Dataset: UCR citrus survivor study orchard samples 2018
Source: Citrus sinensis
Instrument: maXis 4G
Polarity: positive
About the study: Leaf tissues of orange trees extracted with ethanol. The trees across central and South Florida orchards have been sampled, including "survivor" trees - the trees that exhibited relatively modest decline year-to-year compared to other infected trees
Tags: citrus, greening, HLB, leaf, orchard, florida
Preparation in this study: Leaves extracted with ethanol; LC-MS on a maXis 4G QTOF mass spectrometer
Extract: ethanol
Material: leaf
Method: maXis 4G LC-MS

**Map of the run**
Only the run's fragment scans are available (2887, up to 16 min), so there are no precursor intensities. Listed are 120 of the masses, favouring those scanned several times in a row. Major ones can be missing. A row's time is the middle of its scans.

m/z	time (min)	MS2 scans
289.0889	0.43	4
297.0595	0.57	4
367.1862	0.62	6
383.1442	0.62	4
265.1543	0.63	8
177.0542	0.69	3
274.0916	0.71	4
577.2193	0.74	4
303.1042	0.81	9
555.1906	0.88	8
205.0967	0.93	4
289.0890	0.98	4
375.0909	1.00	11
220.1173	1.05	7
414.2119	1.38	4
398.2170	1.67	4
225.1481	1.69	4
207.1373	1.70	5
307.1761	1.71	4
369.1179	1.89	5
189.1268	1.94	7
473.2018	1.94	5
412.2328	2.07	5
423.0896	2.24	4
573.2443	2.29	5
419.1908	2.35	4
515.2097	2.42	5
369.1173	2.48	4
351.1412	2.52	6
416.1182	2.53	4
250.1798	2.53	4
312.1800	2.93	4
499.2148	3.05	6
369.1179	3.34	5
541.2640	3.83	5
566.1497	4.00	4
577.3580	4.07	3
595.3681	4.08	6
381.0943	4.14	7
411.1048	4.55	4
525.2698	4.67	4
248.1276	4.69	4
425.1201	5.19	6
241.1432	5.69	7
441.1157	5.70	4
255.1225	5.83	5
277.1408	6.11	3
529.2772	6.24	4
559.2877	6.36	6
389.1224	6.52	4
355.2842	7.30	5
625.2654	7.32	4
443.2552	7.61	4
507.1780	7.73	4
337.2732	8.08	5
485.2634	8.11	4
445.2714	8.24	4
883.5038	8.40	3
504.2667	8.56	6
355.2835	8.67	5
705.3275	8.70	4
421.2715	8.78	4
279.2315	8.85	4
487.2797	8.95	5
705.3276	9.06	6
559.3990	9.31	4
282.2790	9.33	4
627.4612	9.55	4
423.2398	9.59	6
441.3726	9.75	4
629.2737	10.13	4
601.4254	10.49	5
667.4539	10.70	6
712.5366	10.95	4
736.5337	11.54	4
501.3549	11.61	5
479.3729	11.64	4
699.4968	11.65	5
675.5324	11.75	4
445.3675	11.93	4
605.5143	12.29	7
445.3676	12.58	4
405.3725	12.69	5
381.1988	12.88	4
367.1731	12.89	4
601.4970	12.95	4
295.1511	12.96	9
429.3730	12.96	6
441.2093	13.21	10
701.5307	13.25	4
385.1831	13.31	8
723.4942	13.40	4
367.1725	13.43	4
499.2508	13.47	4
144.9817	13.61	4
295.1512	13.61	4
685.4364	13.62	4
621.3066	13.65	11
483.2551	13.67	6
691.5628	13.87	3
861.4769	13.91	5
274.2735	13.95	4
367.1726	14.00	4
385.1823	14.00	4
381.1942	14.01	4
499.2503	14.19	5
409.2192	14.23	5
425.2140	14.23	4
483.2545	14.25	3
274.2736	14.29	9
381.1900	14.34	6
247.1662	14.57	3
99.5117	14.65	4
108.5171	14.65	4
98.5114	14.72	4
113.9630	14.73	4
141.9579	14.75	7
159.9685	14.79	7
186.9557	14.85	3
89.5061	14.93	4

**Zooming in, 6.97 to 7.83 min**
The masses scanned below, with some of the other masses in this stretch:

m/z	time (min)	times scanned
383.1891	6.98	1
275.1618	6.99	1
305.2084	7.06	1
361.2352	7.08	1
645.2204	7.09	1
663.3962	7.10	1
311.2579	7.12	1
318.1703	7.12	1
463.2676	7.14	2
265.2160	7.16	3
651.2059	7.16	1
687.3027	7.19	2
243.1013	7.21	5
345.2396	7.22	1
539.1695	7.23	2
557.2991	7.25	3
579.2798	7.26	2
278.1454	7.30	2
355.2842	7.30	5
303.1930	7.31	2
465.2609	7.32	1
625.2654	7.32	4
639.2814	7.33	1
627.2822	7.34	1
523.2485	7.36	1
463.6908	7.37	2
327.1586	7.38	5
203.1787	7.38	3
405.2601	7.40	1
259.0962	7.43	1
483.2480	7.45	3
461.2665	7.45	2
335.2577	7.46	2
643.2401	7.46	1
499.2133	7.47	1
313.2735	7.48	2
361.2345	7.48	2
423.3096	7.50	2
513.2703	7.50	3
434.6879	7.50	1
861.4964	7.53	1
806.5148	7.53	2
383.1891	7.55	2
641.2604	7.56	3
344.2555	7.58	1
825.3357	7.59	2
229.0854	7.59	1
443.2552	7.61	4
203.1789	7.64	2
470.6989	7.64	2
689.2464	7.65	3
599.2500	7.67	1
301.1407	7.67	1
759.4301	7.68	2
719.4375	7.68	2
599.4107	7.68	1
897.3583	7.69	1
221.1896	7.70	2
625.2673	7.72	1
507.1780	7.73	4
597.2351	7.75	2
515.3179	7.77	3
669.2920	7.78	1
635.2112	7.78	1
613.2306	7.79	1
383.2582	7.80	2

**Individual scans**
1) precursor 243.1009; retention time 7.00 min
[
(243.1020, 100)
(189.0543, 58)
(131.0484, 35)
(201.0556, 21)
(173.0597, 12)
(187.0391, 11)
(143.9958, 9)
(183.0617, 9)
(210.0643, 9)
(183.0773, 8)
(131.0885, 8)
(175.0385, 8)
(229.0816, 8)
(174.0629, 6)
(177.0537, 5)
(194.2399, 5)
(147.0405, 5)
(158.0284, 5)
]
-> Peaks explained: 189.0543 C11H9O3+, 173.0597 C11H9O2+, 131.0484 C9H7O+. Ion formula C15H15O3+; adduct and structure open. (p = 1.00). Likely class: Coumarins and derivatives.
Structure candidates for C15H16O4 [M+H-H2O]+, most likely first: Auraptenol, C=C(C)C(O)Cc1c(OC)ccc2ccc(=O)oc12 13% | Micromarin F, COc1ccc2ccc(=O)oc2c1CC=C(C)CO 9% | not listed 78%

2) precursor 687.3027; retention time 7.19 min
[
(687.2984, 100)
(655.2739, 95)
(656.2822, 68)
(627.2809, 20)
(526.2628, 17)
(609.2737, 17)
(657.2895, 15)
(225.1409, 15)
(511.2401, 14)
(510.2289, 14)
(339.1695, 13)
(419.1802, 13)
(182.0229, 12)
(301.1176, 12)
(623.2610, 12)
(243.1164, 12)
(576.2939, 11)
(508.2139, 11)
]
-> Neutral losses: CH2O to 657.2895, CH4O to 655.2739, C2H4O2 to 627.2809.

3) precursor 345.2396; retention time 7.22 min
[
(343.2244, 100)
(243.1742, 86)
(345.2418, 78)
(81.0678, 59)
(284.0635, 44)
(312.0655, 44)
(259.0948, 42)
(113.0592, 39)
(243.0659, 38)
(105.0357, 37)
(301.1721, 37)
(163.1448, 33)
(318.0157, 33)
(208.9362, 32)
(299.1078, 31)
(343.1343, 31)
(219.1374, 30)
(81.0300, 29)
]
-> Best ion formula, uncertain: C20H34NaO3+. A better scan would help confirm this.

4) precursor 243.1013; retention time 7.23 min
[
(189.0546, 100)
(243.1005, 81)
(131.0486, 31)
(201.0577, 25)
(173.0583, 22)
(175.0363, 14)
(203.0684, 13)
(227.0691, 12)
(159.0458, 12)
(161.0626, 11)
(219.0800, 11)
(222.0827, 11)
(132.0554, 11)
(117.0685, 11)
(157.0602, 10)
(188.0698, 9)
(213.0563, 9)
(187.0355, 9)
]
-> Peaks explained: 227.0691 C14H11O3+, 203.0684 C12H11O3+, 189.0546 C11H9O3+, 173.0583 C11H9O2+, 131.0486 C9H7O+, 117.0685 C9H9+. Ion formula C15H15O3+; adduct and structure open. (p = 0.99). Likely class: Coumarins and derivatives.
Structure candidates, most likely first: Auraptenol, C=C(C)C(O)Cc1c(OC)ccc2ccc(=O)oc12 as [M+H-H2O]+ 21% | 8-(2,3-dihydroxypentyl)-7-methoxychromen-2-one, CCC(O)C(O)Cc1c(OC)ccc2ccc(=O)oc12 as [M+H-2H2O]+ 4% | not listed 75%

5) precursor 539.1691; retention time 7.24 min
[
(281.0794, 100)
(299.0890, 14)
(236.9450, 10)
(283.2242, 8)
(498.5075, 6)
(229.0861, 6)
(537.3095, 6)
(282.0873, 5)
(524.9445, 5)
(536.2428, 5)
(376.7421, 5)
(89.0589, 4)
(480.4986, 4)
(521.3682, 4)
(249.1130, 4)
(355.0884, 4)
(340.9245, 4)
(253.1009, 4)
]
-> Ion formula C30H28NaO8+; adduct and structure open. A better scan would help confirm this. (p = 0.93)

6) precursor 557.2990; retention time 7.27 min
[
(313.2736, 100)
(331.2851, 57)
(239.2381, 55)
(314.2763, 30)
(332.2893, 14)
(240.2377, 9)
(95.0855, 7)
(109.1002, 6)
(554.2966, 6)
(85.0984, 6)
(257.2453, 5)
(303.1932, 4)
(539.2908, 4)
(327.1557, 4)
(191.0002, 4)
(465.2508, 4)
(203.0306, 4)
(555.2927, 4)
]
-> Best ion formula, uncertain: C25H49O11S+. A better scan would help confirm this.

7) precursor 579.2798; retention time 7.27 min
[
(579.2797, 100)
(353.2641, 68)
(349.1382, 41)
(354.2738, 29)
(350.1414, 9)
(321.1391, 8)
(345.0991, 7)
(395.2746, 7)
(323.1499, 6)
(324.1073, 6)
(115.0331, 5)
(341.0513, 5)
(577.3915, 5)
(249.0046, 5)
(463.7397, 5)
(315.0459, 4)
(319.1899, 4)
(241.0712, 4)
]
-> A weak lead: SQMG 16:0, C25H48O11S, [M+Na]+. A better scan would help confirm this. (p = 0.69)

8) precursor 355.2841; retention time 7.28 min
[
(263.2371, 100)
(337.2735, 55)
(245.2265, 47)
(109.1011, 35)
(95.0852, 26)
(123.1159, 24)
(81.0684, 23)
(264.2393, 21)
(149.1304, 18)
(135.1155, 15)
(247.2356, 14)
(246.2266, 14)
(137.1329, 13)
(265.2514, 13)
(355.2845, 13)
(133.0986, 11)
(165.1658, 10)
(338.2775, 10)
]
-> Tentative: MG 18:2 (C21H38O4, [M+H]+). The chain is known only by its carbons and double bonds. Class: monoacylglycerol.

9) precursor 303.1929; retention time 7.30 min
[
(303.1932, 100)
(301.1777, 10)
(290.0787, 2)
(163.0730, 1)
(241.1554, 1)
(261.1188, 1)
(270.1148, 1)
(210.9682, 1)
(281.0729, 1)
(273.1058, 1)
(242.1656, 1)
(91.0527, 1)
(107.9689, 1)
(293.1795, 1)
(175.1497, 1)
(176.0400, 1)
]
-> Best ion formula, uncertain: C17H28NaO3+. A better scan would help confirm this.

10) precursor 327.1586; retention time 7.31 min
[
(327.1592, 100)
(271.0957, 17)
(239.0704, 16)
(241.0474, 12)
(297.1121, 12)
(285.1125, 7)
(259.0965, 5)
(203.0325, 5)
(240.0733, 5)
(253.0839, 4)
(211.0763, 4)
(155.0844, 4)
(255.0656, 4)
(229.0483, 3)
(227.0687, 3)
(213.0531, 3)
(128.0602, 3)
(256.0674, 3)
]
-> Ion C20H23O4+, likely [M+H]+ of C20H22O4; structure open. (p = 0.97).
Structure candidates for C20H22O4 [M+H]+, most likely first: Dentatin, C=CC(C)(C)c1c2c(c(OC)c3ccc(=O)oc13)C=CC(C)(C)O2 29% | C=CC(C)(C)c1c(OC)c2c(c3ccc(=O)oc13)OC(C)(C)C=C2 17% | not listed 54%

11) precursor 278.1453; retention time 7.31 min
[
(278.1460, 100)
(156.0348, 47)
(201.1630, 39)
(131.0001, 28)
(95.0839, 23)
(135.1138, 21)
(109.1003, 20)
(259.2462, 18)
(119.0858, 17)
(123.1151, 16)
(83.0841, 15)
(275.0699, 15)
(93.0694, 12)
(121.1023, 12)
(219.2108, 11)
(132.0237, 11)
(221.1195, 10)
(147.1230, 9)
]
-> Low-mass fragments fit 147.1230 C5H15N4O+, 109.1003 C8H13+, 93.0694 C7H9+, 83.0841 C6H11+.

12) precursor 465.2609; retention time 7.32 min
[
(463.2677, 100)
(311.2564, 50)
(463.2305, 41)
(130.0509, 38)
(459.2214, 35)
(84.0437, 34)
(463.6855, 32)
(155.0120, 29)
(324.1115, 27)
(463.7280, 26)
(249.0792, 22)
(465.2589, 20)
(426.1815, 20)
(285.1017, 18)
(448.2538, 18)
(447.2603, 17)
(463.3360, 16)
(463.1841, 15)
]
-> Best ion formula, uncertain: C22H42O8P+. A better scan would help confirm this. Much of the strong signal is not assigned to this ion.

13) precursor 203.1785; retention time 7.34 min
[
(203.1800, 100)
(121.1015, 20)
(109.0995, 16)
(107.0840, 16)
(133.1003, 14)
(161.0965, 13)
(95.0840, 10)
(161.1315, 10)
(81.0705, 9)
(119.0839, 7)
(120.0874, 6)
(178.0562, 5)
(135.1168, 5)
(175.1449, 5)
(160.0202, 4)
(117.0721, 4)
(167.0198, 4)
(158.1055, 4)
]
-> Neutral losses: C3H6 to 161.1315, C5H8 to 135.1168. Low-mass fragments fit 161.1315 C12H17+, 135.1168 C10H15+, 133.1003 C10H13+, 121.1015 C9H13+, 81.0705 C6H9+.

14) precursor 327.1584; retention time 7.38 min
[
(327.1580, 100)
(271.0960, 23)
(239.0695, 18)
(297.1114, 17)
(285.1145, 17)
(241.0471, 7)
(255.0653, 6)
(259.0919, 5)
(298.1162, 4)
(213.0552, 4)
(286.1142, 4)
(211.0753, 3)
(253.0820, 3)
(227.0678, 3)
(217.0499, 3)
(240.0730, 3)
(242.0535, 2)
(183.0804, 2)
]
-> Ion C20H23O4+, likely [M+H]+ of C20H22O4; structure open. (p = 0.97).
Structure candidates for C20H22O4 [M+H]+, most likely first: Dentatin, C=CC(C)(C)c1c2c(c(OC)c3ccc(=O)oc13)C=CC(C)(C)O2 29% | C=CC(C)(C)c1c(OC)c2c(c3ccc(=O)oc13)OC(C)(C)C=C2 17% | not listed 54%

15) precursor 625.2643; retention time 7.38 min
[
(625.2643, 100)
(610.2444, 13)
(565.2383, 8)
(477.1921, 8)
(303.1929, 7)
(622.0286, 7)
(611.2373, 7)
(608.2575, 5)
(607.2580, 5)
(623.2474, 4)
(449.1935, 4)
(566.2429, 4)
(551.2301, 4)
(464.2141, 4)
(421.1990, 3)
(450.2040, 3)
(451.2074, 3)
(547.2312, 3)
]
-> Best ion formula, uncertain: C35H37N4O7+. (p = 0.80)

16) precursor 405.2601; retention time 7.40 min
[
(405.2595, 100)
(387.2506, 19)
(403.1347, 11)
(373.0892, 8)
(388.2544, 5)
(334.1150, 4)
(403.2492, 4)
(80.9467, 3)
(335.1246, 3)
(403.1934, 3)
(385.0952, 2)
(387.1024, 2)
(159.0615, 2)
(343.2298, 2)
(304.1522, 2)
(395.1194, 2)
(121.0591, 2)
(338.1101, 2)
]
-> [M+Na]+ of C22H38O5; a weak lead is misoprostol, CCCCC(C)(O)CC=CC1C(O)CC(=O)C1CCCCCCC(=O)OC or something close to it.

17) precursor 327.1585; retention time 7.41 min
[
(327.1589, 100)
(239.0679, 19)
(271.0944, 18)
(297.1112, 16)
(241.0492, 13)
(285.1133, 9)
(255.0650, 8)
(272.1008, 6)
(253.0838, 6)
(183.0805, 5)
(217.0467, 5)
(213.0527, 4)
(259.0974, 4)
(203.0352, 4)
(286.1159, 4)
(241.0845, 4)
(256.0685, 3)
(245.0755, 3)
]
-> Assigned ions: 297.1112 C18H17O4+, 271.0944 C16H15O4+, 239.0679 C15H11O3+. Ion C20H23O4+, likely [M+H]+ of C20H22O4; structure open. (p = 0.98).
Structure candidates for C20H22O4 [M+H]+, most likely first: Dentatin, C=CC(C)(C)c1c2c(c(OC)c3ccc(=O)oc13)C=CC(C)(C)O2 29% | C=CC(C)(C)c1c(OC)c2c(c3ccc(=O)oc13)OC(C)(C)C=C2 17% | not listed 54%

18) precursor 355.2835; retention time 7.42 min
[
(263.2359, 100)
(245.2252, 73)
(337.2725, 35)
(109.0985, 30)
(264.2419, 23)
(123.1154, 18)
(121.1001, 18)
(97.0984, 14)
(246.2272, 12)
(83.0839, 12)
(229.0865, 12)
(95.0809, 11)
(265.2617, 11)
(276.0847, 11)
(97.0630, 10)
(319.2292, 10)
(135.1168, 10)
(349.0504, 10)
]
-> Neutral losses: H2O to 337.2725. Probably MG 18:2, C21H38O4, as [M+H]+. (p = 0.75)

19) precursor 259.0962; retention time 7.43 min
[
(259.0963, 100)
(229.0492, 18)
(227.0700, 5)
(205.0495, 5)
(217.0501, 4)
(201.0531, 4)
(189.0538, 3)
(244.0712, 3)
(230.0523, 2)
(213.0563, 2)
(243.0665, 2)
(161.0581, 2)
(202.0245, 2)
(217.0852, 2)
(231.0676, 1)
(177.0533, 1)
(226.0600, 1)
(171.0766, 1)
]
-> Ion formula C15H15O4+; adduct and structure open. (p = 1.00) Likely class: Coumarins and derivatives.

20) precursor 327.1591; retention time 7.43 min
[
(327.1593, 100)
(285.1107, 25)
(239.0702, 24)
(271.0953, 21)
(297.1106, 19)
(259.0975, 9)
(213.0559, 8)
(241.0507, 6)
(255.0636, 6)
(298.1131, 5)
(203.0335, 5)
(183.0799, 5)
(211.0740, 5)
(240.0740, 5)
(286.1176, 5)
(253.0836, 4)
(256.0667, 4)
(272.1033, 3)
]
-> Ion C20H23O4+, likely [M+H]+ of C20H22O4; structure open. (p = 0.97).
Structure candidates for C20H22O4 [M+H]+, most likely first: Dentatin, C=CC(C)(C)c1c2c(c(OC)c3ccc(=O)oc13)C=CC(C)(C)O2 29% | C=CC(C)(C)c1c(OC)c2c(c3ccc(=O)oc13)OC(C)(C)C=C2 17% | not listed 54%

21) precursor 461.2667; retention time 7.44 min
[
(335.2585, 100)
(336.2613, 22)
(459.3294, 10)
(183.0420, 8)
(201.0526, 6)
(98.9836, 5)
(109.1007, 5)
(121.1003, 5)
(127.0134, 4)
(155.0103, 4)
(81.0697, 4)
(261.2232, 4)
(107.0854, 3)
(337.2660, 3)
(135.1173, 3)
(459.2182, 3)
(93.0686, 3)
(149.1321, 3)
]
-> Fragment formulas: 335.2585 C21H35O3+, 201.0526 C12H9O3+, 183.0420 C12H7O2+, 121.1003 C9H13+, 109.1007 C8H13+, 98.9836 H4O4P+. Ion C23H42O7P+, likely [M+H]+ of C23H41O7P; structure open. (p = 0.98). Likely class: Glycerophospholipids.
Structure candidates for C23H41O7P [M+H]+, most likely first: CCC=CCC=CCC=CCCCCCCCC(=O)OCC(O)COP(=O)(O)OCC 44% | CCC=CCC=CCC=CCCCCCCCC(=O)OC(CO)COP(=O)(O)OCC (in silico) 4% | not listed 52%

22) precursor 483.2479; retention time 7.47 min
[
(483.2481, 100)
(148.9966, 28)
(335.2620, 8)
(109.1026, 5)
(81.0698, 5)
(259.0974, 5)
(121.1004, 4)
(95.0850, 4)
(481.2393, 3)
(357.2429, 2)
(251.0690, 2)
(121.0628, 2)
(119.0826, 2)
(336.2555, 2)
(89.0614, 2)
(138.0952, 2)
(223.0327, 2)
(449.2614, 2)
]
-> Appears at about the same time as scan 21, and the two masses fit one molecule, C23H41O7P, as [M+H]+ there and [M+Na]+ here. [M+Na]+ of C23H41O7P; a weak lead is CCC=CCC=CCC=CCCCCCCCC(=O)OCC(O)COP(=O)(O)OCC or something close to it. (p = 0.51). Likely class: Glycerophospholipids. A better scan would help confirm this.
Structure candidates for C23H41O7P [M+Na]+, most likely first: CCC=CCC=CCC=CCCCCCCCC(=O)OCC(O)COP(=O)(O)OCC 35% | not listed 65%

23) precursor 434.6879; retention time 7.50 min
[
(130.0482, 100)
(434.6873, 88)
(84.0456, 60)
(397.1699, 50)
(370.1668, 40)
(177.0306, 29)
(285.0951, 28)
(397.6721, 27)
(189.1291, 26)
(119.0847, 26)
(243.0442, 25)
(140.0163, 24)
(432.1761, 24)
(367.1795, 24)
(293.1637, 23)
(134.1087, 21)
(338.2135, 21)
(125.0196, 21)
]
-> Low-mass fragments fit 119.0847 C9H11+.

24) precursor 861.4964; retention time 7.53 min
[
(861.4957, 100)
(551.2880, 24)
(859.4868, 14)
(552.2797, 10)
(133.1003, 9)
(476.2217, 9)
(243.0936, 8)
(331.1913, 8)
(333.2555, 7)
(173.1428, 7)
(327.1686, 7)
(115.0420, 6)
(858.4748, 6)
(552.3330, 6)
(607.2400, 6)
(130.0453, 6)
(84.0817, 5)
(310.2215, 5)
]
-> Low-mass fragments fit 133.1003 C10H13+.

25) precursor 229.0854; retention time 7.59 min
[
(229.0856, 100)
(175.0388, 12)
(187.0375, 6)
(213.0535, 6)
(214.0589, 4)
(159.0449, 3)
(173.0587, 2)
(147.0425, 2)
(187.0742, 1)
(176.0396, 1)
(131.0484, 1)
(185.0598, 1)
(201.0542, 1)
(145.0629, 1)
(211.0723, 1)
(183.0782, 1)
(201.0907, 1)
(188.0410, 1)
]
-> Ion formula C14H13O3+; adduct and structure open. (p = 1.00) Likely class: Coumarins and derivatives.

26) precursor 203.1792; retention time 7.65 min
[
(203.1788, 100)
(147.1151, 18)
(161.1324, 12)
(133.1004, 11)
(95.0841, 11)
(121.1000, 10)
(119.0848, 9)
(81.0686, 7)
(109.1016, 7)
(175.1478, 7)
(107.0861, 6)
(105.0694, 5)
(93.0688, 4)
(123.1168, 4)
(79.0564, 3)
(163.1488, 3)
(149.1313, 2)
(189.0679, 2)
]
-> Ion formula C15H23+; adduct and structure open. (p = 1.00)

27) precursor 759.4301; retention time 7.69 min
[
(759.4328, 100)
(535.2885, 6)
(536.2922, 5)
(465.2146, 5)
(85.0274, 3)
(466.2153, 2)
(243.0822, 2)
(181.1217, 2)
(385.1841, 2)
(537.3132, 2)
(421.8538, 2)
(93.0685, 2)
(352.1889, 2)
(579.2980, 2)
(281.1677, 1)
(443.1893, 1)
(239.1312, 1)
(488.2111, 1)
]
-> Low-mass fragments fit 85.0274 C4H5O2+.

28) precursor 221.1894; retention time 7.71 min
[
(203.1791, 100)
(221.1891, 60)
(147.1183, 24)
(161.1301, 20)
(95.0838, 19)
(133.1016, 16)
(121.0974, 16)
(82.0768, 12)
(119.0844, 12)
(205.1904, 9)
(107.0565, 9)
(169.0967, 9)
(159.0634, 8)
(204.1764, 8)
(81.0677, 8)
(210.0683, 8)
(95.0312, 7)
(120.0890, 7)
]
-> Ion formula C15H25O+; adduct and structure open. (p = 1.00)

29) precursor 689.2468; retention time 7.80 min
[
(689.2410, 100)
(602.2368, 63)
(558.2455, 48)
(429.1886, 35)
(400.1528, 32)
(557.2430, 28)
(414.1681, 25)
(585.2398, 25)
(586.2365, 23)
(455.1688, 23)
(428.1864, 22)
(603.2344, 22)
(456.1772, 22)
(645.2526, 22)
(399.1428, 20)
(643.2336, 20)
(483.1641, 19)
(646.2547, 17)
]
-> Fragment formulas: 645.2526 C37H38N2NaO7+, 558.2455 C33H36NO7+, 557.2430 C36H33N2O4+, 400.1528 C25H22NO4+. Best formula C38H38N2O9 as [M+Na]+; not identified further.

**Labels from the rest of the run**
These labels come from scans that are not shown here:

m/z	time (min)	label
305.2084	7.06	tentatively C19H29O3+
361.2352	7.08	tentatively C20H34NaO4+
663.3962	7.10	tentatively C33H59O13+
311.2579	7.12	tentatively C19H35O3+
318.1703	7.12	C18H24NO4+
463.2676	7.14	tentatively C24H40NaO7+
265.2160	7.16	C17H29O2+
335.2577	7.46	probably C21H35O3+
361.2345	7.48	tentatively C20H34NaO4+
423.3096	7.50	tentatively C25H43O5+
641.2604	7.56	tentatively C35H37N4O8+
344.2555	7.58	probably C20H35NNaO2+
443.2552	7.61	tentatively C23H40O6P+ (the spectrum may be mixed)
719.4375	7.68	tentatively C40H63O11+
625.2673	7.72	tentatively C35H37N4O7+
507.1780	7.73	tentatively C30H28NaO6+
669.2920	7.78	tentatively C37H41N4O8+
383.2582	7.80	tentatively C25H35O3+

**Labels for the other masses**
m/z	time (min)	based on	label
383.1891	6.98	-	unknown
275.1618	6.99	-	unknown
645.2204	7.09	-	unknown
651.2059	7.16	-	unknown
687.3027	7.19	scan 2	unknown
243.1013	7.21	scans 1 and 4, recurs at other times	C15H15O3+ (perhaps background, or a peak's tail)
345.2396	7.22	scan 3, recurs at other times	tentatively C20H34NaO3+ (perhaps background, or a peak's tail)
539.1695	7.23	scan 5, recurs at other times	probably C30H28NaO8+ (perhaps background, or a peak's tail)
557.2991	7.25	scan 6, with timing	probably [M+H]+ of the molecule that gives 579.2798 (tentatively SQMG 16:0)
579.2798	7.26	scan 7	tentatively SQMG 16:0, C25H48O11S [M+Na]+
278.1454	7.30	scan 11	unknown
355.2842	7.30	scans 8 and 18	likely MG 18:2, C21H38O4 [M+H]+
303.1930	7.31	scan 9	tentatively C17H28NaO3+
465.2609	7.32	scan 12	tentatively C22H42O8P+ (the spectrum may be mixed)
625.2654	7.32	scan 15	tentatively C35H37N4O7+
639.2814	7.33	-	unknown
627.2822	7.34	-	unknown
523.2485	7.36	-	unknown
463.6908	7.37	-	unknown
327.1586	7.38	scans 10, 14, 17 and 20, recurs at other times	probably C20H22O4 [M+H]+ (perhaps background, or a peak's tail)
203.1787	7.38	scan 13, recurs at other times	unknown (perhaps background, or a peak's tail)
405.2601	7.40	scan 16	tentatively misoprostol or an isomer, C22H38O5 [M+Na]+
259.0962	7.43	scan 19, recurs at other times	C15H15O4+ (perhaps background, or a peak's tail)
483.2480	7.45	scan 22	tentatively CCC=CCC=CCC=CCCCCCCCC(=O)OCC(O)COP(=O)(O)OCC or an isomer, C23H41O7P [M+Na]+
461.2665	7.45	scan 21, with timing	probably [M+H]+ of the molecule that gives 483.2480 (tentatively CCC=CCC=CCC=CCCCCCCCC(=O)OCC(O)COP(=O)(O)OCC or an isomer)
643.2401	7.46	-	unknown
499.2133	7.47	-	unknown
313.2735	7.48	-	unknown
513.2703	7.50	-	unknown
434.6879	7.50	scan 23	unknown
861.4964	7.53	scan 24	unknown
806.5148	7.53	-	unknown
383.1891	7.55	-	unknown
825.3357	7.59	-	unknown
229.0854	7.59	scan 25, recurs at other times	C14H13O3+ (perhaps background, or a peak's tail)
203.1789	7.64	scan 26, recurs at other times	C15H23+ (perhaps background, or a peak's tail)
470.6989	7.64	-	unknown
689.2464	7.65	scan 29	probably C38H38N2O9 [M+Na]+
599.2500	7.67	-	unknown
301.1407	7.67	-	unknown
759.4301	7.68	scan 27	unknown
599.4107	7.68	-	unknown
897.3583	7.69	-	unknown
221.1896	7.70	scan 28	C15H25O+
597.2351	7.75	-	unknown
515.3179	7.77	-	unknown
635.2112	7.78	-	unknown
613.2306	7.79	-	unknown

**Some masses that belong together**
- At 7.26 min, 2 masses probably come from one molecule, tentatively SQMG 16:0 (C25H48O11S): 579.2798 [M+Na]+ and 557.2991 [M+H]+.
- At 7.45 min, 2 masses probably come from one molecule, tentatively CCC=CCC=CCC=CCCCCCCCC(=O)OCC(O)COP(=O)(O)OCC or an isomer (C23H41O7P): 483.2480 [M+Na]+ and 461.2665 [M+H]+.